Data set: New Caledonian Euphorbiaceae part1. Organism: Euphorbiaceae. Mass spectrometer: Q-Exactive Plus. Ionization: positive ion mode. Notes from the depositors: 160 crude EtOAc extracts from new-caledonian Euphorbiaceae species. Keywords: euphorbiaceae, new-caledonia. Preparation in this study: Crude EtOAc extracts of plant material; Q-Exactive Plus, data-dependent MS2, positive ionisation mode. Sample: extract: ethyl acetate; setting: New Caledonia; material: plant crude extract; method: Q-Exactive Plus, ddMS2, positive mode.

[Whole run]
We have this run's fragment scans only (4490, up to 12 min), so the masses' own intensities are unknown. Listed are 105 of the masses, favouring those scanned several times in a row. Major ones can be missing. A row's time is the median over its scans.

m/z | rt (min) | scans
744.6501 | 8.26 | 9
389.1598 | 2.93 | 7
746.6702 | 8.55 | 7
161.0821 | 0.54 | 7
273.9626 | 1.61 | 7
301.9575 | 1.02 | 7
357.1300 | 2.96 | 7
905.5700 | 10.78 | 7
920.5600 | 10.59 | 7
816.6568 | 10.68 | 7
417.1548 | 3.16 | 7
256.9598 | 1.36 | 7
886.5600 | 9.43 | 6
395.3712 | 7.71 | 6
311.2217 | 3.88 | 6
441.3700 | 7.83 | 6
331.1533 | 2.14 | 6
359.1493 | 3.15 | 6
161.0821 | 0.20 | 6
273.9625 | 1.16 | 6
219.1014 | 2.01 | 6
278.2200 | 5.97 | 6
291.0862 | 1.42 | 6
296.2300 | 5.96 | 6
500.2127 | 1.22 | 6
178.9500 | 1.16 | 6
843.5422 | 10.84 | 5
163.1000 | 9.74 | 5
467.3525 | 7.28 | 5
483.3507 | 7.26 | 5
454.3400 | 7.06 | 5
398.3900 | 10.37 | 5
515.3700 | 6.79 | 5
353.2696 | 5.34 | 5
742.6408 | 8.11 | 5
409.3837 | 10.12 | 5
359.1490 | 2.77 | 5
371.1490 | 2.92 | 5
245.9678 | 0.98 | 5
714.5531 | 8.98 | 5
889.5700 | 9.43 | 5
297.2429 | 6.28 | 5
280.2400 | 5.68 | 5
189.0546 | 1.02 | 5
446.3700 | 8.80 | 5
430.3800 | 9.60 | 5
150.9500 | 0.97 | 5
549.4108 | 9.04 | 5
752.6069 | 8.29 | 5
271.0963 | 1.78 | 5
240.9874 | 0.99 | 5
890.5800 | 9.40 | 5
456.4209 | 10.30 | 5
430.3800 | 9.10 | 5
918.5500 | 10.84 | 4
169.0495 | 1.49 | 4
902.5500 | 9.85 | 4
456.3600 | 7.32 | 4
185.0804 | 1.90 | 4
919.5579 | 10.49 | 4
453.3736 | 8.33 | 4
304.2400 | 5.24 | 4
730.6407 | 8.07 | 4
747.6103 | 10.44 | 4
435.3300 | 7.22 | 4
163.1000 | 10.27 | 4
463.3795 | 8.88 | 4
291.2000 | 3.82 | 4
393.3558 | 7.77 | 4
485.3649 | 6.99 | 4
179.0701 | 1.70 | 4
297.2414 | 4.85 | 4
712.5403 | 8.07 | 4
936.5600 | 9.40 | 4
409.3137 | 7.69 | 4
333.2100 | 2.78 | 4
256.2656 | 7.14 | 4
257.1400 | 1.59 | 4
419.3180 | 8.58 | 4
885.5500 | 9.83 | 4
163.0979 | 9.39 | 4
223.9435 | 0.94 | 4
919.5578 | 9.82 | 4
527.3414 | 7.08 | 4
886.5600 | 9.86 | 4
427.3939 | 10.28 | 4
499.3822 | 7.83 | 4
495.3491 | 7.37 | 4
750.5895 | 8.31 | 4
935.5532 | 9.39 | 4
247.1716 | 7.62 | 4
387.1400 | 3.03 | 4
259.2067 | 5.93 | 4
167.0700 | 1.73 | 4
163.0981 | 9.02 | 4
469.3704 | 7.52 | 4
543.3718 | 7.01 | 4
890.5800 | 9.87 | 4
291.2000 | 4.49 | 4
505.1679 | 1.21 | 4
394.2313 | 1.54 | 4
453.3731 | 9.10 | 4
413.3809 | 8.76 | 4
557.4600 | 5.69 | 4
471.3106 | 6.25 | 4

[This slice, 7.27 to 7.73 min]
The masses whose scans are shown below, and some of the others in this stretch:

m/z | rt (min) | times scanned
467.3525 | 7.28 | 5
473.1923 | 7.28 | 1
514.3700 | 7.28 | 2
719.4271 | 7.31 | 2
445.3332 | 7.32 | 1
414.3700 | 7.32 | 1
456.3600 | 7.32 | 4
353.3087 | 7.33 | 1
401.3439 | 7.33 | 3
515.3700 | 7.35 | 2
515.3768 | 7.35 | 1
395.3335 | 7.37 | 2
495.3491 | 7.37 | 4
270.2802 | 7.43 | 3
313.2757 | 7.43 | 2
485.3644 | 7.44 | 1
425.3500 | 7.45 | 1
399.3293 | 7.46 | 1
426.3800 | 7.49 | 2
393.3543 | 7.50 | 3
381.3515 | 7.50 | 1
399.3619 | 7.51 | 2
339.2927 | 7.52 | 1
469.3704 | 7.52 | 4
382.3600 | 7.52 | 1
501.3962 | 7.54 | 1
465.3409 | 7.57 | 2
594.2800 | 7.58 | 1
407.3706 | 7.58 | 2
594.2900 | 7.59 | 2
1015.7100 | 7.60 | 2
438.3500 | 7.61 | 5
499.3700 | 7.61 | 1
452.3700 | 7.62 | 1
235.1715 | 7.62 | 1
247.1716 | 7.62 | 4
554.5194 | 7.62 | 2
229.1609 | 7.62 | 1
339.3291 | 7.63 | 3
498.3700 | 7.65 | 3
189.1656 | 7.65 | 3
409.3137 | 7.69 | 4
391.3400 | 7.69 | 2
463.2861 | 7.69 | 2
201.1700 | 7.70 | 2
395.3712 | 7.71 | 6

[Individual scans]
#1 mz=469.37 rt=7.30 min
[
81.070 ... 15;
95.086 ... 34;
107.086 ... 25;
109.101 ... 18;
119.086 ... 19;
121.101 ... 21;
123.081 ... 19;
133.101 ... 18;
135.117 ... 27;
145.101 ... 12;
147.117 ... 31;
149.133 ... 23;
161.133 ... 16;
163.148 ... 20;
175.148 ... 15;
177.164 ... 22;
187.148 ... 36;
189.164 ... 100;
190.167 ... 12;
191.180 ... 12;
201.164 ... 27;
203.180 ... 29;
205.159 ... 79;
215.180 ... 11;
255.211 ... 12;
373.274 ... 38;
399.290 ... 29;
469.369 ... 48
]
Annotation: [M+H]+ of C31H48O3. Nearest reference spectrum methyl betulonate, C1(C(=C)C)CCC2(C(=O)OC)CCC3(C)C(CCC4C5(C)CCC(=O)C(C)(C)C5CCC43C)C12; the fit is partial, so an isomer is as likely.
Peak assignments:
- 81.070: C6H9+
- 95.086: C7H11+
- 107.086: C8H11+
- 109.101: C8H13+
- 119.086: C9H11+
- 149.133: C11H17+
- 161.133: C12H17+
- 163.148: C12H19+
- 175.148: C13H19+
- 177.164: C13H21+
- 187.148: C14H19+
- 189.164: C14H21+
- 191.180: C14H23+
- 201.164: C15H21+
- 203.180: C15H23+
- 215.180: C16H23+
- 469.369: precursor

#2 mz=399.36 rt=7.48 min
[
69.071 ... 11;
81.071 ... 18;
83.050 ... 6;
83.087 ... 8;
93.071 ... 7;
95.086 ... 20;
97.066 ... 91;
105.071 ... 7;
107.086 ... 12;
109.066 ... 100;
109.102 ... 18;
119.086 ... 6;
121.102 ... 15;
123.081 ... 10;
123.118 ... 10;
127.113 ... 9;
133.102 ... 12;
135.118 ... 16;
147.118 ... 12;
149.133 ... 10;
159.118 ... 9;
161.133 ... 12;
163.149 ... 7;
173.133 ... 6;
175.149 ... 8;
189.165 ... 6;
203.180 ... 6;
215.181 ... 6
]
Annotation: C28H46O, [M+H]+: Brassicasterol or an isomer (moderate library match). C(C)(C=CC(C)C1CCC2C3CC=C4CC(O)CCC4(C)C3CCC12C)C(C)C.
Peak assignments:
- 81.071: C6H9+
- 83.050: C5H7O+
- 95.086: C7H11+
- 97.066: C6H9O+
- 107.086: C8H11+
- 109.066: C7H9O+
- 123.081: C8H11O+
- 149.133: C11H17+
- 161.133: C12H17+

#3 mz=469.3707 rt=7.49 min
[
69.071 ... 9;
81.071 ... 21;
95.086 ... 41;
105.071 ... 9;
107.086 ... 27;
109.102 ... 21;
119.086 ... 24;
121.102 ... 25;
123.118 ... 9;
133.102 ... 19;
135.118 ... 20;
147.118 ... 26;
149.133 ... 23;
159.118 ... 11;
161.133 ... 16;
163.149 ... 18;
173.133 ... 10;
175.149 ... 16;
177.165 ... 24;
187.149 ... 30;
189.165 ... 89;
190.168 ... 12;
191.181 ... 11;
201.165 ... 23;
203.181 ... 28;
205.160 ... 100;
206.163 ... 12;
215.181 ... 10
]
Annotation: C31H49O3+ fits the precursor's mass; [M+H]+ of C31H48O3. Structure not assigned.
Peak assignments:
- 69.071: C5H9+
- 81.071: C6H9+
- 95.086: C7H11+
- 105.071: C8H9+
- 107.086: C8H11+
- 109.102: C8H13+
- 119.086: C9H11+
- 149.133: C11H17+
- 161.133: C12H17+
- 163.149: C12H19+
- 173.133: C13H17+
- 175.149: C13H19+
- 177.165: C13H21+
- 187.149: C14H19+
- 189.165: C14H21+
- 191.181: C14H23+
- 201.165: C15H21+
- 203.181: C15H23+
- 205.160: C14H21O+
- 215.181: C16H23+

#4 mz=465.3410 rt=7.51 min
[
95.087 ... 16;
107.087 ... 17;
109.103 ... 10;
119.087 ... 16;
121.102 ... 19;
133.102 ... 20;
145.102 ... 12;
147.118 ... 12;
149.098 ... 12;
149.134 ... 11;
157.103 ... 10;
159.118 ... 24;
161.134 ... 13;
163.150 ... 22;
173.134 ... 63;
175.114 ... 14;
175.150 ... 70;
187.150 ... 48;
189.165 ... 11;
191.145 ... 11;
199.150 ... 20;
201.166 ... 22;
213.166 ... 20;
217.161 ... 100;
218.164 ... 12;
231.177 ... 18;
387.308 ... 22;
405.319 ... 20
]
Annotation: Small ions: 163.150 C12H19+, 161.134 C12H17+, 157.103 C12H13+, 149.134 C11H17+, 149.098 C10H13O+, 119.087 C9H11+, 109.103 C8H13+, 107.087 C8H11+, 95.087 C7H11+.

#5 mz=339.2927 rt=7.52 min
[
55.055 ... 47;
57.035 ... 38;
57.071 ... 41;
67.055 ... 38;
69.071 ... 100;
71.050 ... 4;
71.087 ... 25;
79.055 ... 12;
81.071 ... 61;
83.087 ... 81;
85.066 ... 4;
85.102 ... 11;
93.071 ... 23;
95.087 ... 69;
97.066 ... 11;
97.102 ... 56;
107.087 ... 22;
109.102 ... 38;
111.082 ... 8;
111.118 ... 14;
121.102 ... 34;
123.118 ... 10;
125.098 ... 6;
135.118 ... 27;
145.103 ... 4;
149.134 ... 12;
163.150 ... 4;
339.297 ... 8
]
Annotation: C21H40O4, seen as [M+H-H2O]+: MG 18:1.
Peak assignments:
- 55.055: C4H7+
- 57.035: C3H5O+
- 57.071: C4H9+
- 67.055: C5H7+
- 69.071: C5H9+
- 71.050: C4H7O+
- 71.087: C5H11+
- 79.055: C6H7+
- 81.071: C6H9+
- 83.087: C6H11+
- 85.066: C5H9O+
- 85.102: C6H13+
- 93.071: C7H9+
- 95.087: C7H11+
- 97.066: C6H9O+
- 97.102: C7H13+
- 107.087: C8H11+
- 109.102: C8H13+
- 111.082: C7H11O+
- 111.118: C8H15+
- 149.134: C11H17+ (C10H22O3 lost)
- 163.150: C12H19+ (C9H20O3 lost)

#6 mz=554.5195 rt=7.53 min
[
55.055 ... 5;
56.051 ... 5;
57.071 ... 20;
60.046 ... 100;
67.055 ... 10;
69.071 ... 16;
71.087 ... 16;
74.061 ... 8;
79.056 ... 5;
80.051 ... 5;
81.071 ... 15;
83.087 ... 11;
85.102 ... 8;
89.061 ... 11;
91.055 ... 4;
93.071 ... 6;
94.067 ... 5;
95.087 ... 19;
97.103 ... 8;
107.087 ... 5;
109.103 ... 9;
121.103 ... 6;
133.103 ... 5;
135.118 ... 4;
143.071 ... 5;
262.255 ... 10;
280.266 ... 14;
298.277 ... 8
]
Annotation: Small ions: 109.103 C8H13+, 107.087 C8H11+, 97.103 C7H13+, 95.087 C7H11+, 93.071 C7H9+, 89.061 C4H9O2+, 85.102 C6H13+, 83.087 C6H11+, 81.071 C6H9+, 74.061 C3H8NO+, 71.087 C5H11+, 69.071 C5H9+, 67.055 C5H7+, 60.046 C2H6NO+, 57.071 C4H9+.

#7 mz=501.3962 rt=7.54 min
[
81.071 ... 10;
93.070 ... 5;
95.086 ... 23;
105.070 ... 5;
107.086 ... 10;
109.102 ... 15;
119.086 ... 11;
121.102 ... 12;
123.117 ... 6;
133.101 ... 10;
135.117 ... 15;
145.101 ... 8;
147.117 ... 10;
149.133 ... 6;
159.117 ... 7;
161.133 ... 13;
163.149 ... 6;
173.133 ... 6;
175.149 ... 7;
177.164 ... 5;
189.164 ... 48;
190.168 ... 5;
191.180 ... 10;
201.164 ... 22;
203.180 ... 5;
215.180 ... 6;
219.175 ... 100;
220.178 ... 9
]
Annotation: [M+H]+ of C32H52O4; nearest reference C12(C)CCC(C3(C)CCC(C(C)(C)OC(C)=O)O3)C1CCC1C3(C)CCC(=O)C(C)(C)C3CCC12C, or a close isomer.
Peak assignments:
- 81.071: C6H9+
- 93.070: C7H9+
- 95.086: C7H11+
- 105.070: C8H9+
- 107.086: C8H11+
- 109.102: C8H13+
- 119.086: C9H11+
- 149.133: C11H17+
- 161.133: C12H17+
- 163.149: C12H19+
- 173.133: C13H17+
- 175.149: C13H19+
- 177.164: C13H21+
- 189.164: C14H21+
- 201.164: C15H21+
- 203.180: C15H23+
- 215.180: C16H23+
- 219.175: C15H23O+

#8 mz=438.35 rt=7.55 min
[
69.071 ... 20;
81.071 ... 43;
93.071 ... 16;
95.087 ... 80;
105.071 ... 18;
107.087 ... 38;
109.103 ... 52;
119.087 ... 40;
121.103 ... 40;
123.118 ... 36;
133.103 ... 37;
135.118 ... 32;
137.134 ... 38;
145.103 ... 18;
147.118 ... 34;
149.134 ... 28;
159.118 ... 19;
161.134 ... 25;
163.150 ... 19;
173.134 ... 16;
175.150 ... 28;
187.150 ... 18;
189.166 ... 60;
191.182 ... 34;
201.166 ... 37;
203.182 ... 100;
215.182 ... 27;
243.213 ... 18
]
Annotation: Small ions: 163.150 C12H19+, 149.134 C11H17+, 137.134 C10H17+, 119.087 C9H11+, 109.103 C8H13+, 107.087 C8H11+, 105.071 C8H9+, 95.087 C7H11+, 93.071 C7H9+, 81.071 C6H9+, 69.071 C5H9+.

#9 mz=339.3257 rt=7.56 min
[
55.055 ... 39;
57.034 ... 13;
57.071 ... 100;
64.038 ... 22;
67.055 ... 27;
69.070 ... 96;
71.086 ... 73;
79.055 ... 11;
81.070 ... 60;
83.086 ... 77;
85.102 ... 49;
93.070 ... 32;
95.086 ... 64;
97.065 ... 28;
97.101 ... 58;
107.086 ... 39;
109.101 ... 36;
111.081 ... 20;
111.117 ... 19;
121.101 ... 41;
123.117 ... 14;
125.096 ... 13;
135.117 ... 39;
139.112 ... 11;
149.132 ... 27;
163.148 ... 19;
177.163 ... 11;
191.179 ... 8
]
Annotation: Lipid FA 22:1 (C22H42O2, [M+H]+), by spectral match.
Peak assignments:
- 55.055: C4H7+
- 57.034: C3H5O+
- 57.071: C4H9+
- 67.055: C5H7+
- 69.070: C5H9+
- 71.086: C5H11+
- 79.055: C6H7+
- 81.070: C6H9+
- 83.086: C6H11+
- 85.102: C6H13+
- 93.070: C7H9+
- 95.086: C7H11+
- 97.065: C6H9O+
- 97.101: C7H13+
- 107.086: C8H11+
- 109.101: C8H13+
- 111.081: C7H11O+
- 111.117: C8H15+
- 125.096: C8H13O+
- 139.112: C9H15O+
- 149.132: C11H17+
- 163.148: C12H19+

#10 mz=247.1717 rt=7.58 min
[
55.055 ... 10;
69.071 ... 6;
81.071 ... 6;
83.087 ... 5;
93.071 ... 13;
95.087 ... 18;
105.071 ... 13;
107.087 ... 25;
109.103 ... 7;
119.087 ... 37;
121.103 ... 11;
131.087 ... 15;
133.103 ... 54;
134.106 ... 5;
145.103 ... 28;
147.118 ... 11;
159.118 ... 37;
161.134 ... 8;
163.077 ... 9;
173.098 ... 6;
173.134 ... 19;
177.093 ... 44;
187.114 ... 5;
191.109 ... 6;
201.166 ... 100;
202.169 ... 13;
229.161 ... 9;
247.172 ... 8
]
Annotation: Small ions: 161.134 C12H17+, 131.087 C10H11+, 119.087 C9H11+, 109.103 C8H13+, 107.087 C8H11+, 105.071 C8H9+, 95.087 C7H11+, 93.071 C7H9+, 81.071 C6H9+, 69.071 C5H9+, 55.055 C4H7+.

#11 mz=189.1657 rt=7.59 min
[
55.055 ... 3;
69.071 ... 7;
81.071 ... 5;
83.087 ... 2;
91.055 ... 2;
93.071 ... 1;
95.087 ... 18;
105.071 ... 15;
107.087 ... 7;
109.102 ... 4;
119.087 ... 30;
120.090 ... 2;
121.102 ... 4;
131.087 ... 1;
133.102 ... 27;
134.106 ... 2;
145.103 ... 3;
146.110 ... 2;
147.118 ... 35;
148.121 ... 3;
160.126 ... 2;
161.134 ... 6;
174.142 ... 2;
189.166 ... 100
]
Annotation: The ion at 95.087 would be the monomer if this is a proton-bound dimer. Small ions: 161.134 C12H17+, 119.087 C9H11+, 109.102 C8H13+, 107.087 C8H11+, 105.071 C8H9+, 95.087 C7H11+, 91.055 C7H7+, 83.087 C6H11+, 81.071 C6H9+, 69.071 C5H9+, 55.055 C4H7+.

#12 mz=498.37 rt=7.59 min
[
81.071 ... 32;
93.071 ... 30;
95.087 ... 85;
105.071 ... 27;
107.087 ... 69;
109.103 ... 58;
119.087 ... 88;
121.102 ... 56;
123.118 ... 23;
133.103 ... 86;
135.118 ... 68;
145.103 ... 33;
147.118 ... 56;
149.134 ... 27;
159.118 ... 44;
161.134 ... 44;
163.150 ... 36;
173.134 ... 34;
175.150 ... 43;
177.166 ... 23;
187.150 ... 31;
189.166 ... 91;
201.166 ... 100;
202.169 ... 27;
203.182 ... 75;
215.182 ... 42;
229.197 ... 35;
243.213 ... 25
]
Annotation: Tentative composition C32H49O4+. The selected precursor is its M+1 isotope peak. Confidence 0.78.

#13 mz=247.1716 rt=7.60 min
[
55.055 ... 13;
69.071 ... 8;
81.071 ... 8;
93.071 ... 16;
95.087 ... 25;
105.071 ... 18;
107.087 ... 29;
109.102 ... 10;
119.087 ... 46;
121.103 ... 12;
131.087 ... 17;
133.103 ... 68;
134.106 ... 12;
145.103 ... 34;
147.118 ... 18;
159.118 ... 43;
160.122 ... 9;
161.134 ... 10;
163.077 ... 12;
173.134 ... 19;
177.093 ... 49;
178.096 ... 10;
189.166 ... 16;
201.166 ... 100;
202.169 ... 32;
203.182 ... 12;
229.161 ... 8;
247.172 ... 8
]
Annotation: Small ions: 131.087 C10H11+, 119.087 C9H11+, 109.102 C8H13+, 107.087 C8H11+, 105.071 C8H9+, 95.087 C7H11+, 93.071 C7H9+, 81.071 C6H9+, 69.071 C5H9+, 55.055 C4H7+.

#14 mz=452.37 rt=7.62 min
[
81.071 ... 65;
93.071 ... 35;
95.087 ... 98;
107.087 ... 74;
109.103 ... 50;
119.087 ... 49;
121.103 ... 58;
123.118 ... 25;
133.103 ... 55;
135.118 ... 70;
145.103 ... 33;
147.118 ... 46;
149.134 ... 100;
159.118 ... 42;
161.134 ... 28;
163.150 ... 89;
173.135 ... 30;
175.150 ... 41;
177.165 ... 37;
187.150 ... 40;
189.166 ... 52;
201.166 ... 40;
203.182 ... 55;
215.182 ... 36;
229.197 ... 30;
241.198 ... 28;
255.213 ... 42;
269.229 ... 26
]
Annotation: Small ions: 163.150 C12H19+, 161.134 C12H17+, 149.134 C11H17+, 119.087 C9H11+, 109.103 C8H13+, 107.087 C8H11+, 95.087 C7H11+, 93.071 C7H9+, 81.071 C6H9+.

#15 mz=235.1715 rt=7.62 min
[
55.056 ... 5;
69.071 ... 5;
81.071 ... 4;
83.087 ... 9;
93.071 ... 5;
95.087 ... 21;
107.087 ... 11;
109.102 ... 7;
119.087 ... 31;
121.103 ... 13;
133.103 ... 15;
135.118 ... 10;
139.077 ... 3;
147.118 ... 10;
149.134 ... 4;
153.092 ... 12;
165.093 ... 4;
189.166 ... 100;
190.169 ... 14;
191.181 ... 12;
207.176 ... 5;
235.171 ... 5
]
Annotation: Formula C15H22O2, ion [M+H]+. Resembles 2-[(2R,8S,8aR)-8,8a-dimethyl-2,3,5,6,7,8-hexahydro-1H-naphthalen-2-yl]prop-2-enoic acid (C=C(C(=O)O)C1CC=C2CCCC(C)C2(C)C1) but not peak for peak; possibly an isomer.
Peak assignments:
- 81.071: C6H9+ (C9H14O2 lost)
- 93.071: C7H9+ (C8H14O2 lost)
- 95.087: C7H11+ (C8H12O2 lost)
- 107.087: C8H11+ (C7H12O2 lost)
- 109.102: C8H13+ (C7H10O2 lost)
- 119.087: C9H11+ (C6H12O2 lost)
- 149.134: C11H17+ (C4H6O2 lost)
- 165.093: C10H13O2+ (C5H10 lost)
- 189.166: C14H21+ (CH2O2 lost)
- 207.176: C14H23O+ (CO lost)
- 235.171: precursor

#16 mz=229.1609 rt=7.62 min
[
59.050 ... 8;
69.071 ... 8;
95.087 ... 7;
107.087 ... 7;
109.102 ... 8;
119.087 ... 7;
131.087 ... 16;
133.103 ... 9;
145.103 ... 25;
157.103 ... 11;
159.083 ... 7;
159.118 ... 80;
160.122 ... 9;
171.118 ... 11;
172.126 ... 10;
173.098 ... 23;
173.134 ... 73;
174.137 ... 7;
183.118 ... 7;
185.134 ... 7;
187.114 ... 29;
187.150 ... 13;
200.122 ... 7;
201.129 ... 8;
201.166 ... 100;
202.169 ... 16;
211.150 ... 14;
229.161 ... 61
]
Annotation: Small ions: 171.118 C13H15+, 157.103 C12H13+, 131.087 C10H11+, 119.087 C9H11+, 109.102 C8H13+, 107.087 C8H11+, 95.087 C7H11+, 69.071 C5H9+, 59.050 C3H7O+.

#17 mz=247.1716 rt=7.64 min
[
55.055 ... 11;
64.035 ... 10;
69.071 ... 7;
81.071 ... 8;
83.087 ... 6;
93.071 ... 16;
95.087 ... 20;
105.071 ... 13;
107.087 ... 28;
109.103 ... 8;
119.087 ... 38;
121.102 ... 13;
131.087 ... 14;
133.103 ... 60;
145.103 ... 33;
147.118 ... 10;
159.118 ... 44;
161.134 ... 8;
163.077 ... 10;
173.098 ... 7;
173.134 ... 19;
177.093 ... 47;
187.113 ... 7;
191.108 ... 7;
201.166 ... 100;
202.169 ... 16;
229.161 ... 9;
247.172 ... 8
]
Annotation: Small ions: 161.134 C12H17+, 131.087 C10H11+, 119.087 C9H11+, 109.103 C8H13+, 107.087 C8H11+, 105.071 C8H9+, 95.087 C7H11+, 93.071 C7H9+, 83.087 C6H11+, 81.071 C6H9+, 69.071 C5H9+, 55.055 C4H7+.

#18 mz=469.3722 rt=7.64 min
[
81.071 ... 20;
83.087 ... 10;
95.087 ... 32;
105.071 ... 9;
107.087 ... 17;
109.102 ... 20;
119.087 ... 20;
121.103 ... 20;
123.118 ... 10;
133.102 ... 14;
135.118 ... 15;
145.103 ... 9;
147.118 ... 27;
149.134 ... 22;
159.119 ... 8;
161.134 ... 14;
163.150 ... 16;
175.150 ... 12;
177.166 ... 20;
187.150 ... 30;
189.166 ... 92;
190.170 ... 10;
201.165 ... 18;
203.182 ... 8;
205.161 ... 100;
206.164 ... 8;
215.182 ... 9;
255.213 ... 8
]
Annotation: Formula C31H48O3 ([M+H]+), rings plus double bonds: 8. No structure assigned.
Peak assignments:
- 81.071: C6H9+
- 83.087: C6H11+
- 95.087: C7H11+
- 105.071: C8H9+
- 107.087: C8H11+
- 109.102: C8H13+
- 119.087: C9H11+
- 149.134: C11H17+
- 161.134: C12H17+
- 163.150: C12H19+
- 175.150: C13H19+
- 177.166: C13H21+
- 187.150: C14H19+
- 189.166: C14H21+
- 201.165: C15H21+
- 205.161: C14H21O+
- 255.213: C19H27+

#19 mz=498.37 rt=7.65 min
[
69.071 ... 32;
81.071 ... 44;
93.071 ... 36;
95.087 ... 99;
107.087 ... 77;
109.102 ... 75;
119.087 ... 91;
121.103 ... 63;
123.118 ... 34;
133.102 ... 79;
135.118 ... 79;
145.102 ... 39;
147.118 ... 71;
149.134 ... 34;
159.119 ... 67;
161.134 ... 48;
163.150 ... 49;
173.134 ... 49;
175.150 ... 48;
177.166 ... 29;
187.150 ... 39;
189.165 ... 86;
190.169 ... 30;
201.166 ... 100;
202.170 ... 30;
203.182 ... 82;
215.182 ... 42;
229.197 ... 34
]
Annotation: Tentative composition C32H49O4+. The selected precursor is its M+1 isotope peak. Confidence 0.57.

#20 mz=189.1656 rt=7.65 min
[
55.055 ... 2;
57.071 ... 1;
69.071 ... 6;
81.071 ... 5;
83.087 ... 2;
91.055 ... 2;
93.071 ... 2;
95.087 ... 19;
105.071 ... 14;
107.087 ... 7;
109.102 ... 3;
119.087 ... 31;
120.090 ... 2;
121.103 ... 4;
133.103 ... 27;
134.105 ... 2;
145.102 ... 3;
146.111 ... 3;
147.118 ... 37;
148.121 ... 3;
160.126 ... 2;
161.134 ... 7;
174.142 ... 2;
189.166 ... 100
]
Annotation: The ion at 95.087 would be the monomer if this is a proton-bound dimer. Small ions: 161.134 C12H17+, 119.087 C9H11+, 109.102 C8H13+, 107.087 C8H11+, 105.071 C8H9+, 95.087 C7H11+, 91.055 C7H7+, 83.087 C6H11+, 81.071 C6H9+, 69.071 C5H9+, 55.055 C4H7+.

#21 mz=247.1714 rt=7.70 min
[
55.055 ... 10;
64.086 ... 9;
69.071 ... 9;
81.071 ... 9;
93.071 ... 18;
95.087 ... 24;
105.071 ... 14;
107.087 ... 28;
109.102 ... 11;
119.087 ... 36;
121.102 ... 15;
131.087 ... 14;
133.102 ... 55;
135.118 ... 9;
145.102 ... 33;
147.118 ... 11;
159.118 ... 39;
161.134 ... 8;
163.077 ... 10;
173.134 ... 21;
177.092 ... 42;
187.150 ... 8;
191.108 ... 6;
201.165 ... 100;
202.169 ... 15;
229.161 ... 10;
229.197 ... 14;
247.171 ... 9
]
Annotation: Small ions: 173.134 C13H17+, 161.134 C12H17+, 131.087 C10H11+, 119.087 C9H11+, 109.102 C8H13+, 107.087 C8H11+, 105.071 C8H9+, 95.087 C7H11+, 93.071 C7H9+, 81.071 C6H9+, 69.071 C5H9+, 55.055 C4H7+.

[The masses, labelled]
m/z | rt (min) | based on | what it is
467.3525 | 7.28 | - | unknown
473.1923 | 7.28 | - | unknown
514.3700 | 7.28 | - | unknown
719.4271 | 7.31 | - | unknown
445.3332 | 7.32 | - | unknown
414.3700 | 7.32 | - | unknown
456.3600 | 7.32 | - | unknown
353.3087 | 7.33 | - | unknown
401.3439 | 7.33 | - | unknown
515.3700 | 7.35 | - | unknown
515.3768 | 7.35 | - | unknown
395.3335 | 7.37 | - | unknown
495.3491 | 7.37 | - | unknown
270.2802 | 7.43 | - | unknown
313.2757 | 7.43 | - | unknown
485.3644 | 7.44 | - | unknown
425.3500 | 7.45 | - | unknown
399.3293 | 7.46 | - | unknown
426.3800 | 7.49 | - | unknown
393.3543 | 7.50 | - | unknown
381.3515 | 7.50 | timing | probably [M+H-H2O]+ of the molecule that gives 399.3619 (tentatively Brassicasterol or an isomer)
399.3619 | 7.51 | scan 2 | tentatively Brassicasterol or an isomer, C28H46O [M+H]+
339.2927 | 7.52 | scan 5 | putatively MG 18:1, C21H40O4 [M+H-H2O]+
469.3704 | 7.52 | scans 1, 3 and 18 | tentatively methyl betulonate or an isomer, C31H48O3 [M+H]+
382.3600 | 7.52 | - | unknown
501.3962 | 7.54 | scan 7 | tentatively CC(=O)OC(C)(C)C1CCC(C)(C2CCC3(C)C2CCC2C4(C)CCC(=O)C(C)(C)C4CCC23C)O1 or an isomer, C32H52O4 [M+H]+
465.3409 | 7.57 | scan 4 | unknown
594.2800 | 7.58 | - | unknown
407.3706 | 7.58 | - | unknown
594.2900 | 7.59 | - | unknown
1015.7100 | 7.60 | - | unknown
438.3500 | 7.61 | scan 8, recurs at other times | unknown (perhaps background, or a peak's tail)
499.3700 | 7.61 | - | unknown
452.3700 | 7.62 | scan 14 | unknown
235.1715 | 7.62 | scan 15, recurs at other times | tentatively 2-[(2R,8S,8aR)-8,8a-dimethyl-2,3,5,6,7,8-hexahydro-1H-naphthalen-2-yl]prop-2-enoic acid or an isomer, C15H22O2 [M+H]+ (perhaps background, or a peak's tail)
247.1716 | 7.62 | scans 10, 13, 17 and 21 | unknown
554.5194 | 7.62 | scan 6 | unknown
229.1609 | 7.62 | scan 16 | unknown
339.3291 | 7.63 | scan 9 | putatively FA 22:1, C22H42O2 [M+H]+
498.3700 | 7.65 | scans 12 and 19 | perhaps an isotope peak of C32H49O4+
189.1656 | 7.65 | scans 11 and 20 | unknown
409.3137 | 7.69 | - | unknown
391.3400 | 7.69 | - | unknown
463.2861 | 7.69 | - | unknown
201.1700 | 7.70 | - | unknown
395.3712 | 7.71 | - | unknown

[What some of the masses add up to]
- At 7.51 min, 2 masses probably come from one molecule, tentatively Brassicasterol or an isomer (C28H46O): 399.3619 [M+H]+ and 381.3515 [M+H-H2O]+.